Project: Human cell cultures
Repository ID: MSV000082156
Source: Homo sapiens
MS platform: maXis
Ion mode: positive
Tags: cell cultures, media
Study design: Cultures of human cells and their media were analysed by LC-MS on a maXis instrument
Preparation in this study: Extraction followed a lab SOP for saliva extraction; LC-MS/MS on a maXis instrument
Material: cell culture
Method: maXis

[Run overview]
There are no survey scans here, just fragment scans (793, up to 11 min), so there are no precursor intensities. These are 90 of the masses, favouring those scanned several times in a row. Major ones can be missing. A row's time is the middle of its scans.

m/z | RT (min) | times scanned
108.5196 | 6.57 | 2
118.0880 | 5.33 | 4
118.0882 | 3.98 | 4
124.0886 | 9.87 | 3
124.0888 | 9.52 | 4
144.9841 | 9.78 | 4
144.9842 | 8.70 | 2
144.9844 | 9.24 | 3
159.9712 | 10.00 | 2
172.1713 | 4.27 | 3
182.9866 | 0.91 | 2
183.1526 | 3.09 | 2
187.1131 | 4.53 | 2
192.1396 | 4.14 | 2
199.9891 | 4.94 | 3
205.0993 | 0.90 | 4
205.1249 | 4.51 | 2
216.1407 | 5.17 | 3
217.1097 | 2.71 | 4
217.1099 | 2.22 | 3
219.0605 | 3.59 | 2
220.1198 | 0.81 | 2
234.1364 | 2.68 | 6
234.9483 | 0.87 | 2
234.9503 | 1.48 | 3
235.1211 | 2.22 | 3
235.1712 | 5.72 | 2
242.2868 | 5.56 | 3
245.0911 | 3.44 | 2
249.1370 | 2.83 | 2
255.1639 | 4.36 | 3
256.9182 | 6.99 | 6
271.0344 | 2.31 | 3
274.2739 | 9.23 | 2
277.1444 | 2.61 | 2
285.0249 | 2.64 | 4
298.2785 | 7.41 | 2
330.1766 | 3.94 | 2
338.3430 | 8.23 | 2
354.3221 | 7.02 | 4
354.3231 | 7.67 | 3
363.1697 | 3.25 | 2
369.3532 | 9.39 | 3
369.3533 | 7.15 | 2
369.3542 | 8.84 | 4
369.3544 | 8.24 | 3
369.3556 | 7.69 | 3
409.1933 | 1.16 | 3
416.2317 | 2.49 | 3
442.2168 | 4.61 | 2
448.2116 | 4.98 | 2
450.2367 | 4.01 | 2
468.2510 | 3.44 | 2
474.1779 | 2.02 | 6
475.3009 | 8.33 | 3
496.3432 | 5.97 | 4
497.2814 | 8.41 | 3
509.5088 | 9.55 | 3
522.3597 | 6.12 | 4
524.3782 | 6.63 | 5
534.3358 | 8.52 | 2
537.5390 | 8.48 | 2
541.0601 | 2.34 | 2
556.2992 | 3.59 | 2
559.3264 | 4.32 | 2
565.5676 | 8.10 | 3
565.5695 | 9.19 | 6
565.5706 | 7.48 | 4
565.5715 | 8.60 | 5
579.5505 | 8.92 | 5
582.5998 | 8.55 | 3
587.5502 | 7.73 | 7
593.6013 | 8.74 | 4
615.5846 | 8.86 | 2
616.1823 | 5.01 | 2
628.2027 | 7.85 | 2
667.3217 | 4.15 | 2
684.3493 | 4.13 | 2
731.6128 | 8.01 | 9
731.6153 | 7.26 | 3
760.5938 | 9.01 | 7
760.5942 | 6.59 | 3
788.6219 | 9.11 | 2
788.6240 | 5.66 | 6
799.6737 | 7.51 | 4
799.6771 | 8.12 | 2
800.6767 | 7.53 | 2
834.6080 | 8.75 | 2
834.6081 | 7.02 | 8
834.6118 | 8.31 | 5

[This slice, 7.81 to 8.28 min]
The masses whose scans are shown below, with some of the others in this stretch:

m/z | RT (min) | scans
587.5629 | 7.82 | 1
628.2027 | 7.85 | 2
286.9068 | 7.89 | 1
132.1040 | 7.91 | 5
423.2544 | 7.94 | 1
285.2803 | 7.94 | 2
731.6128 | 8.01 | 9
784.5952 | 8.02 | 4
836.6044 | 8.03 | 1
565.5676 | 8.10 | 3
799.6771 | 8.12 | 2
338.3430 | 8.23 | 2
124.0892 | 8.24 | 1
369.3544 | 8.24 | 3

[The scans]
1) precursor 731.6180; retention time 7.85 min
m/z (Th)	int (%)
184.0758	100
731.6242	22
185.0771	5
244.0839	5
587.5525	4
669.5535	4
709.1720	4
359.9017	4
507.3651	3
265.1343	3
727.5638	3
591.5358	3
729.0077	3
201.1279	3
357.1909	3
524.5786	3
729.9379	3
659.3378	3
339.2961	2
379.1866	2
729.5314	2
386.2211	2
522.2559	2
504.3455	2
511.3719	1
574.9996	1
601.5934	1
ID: Best ion formula, uncertain: C41H84N2O6P+. This scan alone may not settle the call. Confidence 0.81.

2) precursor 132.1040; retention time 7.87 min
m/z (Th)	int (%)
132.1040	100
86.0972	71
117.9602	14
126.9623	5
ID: Ion C6H14NO2+, likely [M+H]+ of C6H13NO2; structure open. Confidence 0.84.
Annotated peaks:
- 132.1040 = C6H14NO2+ (precursor)
- 86.0972 = C5H12N+ (loss of CH2O2)

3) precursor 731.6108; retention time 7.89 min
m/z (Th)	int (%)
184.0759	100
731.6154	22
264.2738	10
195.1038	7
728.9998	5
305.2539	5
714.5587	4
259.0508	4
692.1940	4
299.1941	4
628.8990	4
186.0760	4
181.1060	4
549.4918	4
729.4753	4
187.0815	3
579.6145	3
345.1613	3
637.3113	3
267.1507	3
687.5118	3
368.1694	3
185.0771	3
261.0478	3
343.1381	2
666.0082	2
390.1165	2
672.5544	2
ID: sphingomyelin; SM 36:1;O2; C41H83N2O6P; [M+H]+.

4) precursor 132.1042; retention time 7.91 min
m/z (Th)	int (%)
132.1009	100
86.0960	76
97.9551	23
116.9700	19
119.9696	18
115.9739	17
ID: Ion formula C6H14NO2+; adduct and structure open. This scan alone may not settle the call.

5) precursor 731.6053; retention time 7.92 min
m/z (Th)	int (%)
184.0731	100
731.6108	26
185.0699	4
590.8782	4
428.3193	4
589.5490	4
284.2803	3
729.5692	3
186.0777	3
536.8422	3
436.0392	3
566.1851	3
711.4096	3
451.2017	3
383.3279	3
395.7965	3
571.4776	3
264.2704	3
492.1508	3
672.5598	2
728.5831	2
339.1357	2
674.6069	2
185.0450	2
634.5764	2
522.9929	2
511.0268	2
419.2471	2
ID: Best ion formula, uncertain: C41H84N2O6P+. Confidence 0.67.
Annotated peaks:
- 731.6108 = C41H84N2O6P+ (precursor)
- 184.0731 = C5H15NO4P+

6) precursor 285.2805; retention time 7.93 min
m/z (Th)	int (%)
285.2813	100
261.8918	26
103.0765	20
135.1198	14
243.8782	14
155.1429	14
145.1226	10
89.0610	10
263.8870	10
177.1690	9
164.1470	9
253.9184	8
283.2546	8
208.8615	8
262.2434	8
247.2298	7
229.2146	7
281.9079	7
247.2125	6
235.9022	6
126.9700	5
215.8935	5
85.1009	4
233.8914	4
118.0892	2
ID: Neutral losses: C4H8 to 229.2146. By mass alone: 89.0610 C4H9O2+, 85.1009 C6H13+. Possible markers: 89.0610 (polyethylene glycol unit).

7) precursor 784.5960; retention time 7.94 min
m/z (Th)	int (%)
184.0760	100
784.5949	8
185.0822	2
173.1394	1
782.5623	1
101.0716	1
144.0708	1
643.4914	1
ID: Ion C44H83NO8P+, likely [M+H]+ of C44H82NO8P; structure open. Confidence 0.84. Class: Glycerophospholipids.

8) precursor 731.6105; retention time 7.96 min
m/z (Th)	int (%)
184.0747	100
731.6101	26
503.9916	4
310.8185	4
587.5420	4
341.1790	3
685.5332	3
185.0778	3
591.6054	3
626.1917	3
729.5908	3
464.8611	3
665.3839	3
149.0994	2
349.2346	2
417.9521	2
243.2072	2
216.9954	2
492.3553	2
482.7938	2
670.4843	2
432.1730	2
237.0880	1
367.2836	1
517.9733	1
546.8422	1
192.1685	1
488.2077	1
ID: Level 3: SM 36:1;O2 | C41H83N2O6P | [M+H]+.

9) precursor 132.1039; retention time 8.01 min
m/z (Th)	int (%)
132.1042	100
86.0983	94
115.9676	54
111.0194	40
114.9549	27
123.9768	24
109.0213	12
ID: Neutral losses: CH2O2 to 86.0983. By mass alone: 86.0983 C5H12N+. Possible markers: 86.0983 (leucine or isoleucine immonium).

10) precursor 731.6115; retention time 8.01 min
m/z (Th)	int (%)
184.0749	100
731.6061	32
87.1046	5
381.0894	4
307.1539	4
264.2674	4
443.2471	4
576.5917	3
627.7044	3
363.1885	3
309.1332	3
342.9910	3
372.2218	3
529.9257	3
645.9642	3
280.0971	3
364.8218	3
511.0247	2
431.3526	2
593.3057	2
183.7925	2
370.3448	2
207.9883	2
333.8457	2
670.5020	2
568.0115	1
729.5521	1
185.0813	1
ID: Lipid: SM 36:1;O2 (C41H83N2O6P, [M+H]+).

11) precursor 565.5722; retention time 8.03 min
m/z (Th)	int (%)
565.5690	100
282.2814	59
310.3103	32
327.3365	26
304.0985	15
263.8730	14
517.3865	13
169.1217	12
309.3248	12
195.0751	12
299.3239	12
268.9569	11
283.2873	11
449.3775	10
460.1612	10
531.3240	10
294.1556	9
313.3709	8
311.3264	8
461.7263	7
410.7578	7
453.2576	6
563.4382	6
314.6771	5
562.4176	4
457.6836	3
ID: Ion formula C36H73N2O2+; adduct and structure open. This scan alone may not settle the call.

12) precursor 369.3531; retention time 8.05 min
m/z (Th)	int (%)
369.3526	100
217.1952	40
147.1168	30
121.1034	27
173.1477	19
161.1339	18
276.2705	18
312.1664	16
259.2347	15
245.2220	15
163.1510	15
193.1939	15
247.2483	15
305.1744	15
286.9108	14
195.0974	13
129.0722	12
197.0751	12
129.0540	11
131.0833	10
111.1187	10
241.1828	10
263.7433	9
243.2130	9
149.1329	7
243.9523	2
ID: By mass alone: 121.1034 C9H13+, 111.1187 C8H15+. Formula candidates: C27H45+, score 0.27; C22H45N2O2+, score 0.08.

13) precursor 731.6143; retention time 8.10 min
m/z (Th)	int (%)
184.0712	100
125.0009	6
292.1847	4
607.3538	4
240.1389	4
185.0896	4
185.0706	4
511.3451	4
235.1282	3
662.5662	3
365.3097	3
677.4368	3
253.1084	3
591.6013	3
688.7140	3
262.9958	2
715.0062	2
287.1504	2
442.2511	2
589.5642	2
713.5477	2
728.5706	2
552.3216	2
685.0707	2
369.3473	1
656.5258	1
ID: Best ion formula, uncertain: C41H84N2O6P+.

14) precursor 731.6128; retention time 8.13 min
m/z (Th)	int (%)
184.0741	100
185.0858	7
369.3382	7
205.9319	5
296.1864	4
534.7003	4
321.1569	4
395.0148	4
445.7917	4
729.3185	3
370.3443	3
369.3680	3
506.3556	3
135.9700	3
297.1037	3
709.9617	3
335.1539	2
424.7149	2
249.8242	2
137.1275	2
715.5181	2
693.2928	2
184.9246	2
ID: Lipid: SM 36:1;O2 (C41H83N2O6P, [M+H]+). Only the total of carbons and double bonds is known.
Annotated peaks:
- 321.1569 = C13H26N2O5P+
- 184.0741 = C5H15NO4P+

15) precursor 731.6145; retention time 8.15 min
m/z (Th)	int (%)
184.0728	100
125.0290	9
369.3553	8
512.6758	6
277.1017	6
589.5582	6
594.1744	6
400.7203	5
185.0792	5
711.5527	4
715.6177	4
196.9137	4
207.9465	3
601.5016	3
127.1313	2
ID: Level 3: SM 36:1;O2 | C41H83N2O6P | [M+H]+. Sum composition; the individual chains are not resolved.
Annotated peaks:
- 369.3553 = C27H45+
- 184.0728 = C5H15NO4P+

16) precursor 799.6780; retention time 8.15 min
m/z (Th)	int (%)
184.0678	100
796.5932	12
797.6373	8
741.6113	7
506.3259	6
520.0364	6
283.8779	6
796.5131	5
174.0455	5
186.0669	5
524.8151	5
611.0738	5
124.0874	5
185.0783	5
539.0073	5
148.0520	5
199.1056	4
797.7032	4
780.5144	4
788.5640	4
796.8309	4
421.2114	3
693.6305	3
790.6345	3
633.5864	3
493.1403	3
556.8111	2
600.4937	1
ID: Best ion formula, uncertain: C46H92N2O6P+. This scan alone may not settle the call.

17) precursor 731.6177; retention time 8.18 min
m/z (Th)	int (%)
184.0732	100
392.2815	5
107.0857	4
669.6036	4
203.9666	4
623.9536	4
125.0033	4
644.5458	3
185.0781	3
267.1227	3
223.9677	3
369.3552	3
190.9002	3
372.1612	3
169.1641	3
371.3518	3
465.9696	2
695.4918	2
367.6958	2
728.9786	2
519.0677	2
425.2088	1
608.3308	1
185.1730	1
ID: Ion formula C41H84N2O6P+; adduct and structure open. Confidence 0.94. Class: Sphingolipids.
Annotated peaks:
- 184.0732 = C5H15NO4P+

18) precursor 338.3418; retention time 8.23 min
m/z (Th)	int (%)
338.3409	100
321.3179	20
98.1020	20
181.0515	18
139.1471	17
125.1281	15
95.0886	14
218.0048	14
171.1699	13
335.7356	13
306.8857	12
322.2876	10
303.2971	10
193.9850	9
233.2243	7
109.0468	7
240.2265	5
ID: Best ion formula, uncertain: C22H44NO+. This scan alone may not settle the call.

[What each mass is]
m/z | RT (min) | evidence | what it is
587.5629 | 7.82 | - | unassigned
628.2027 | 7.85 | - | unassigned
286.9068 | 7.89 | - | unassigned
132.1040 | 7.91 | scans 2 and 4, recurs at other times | probably C6H13NO2 [M+H]+ (perhaps background, or a peak's tail)
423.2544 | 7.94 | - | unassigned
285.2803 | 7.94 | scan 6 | unassigned
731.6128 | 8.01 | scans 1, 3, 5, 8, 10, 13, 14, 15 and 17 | SM 36:1;O2, C41H83N2O6P [M+H]+
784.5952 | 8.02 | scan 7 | probably C44H82NO8P [M+H]+
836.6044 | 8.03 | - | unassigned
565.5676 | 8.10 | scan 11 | probably C36H73N2O2+
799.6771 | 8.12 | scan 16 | tentatively C46H92N2O6P+
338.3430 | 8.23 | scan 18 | tentatively C22H44NO+
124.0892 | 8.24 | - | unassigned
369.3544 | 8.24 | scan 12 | unassigned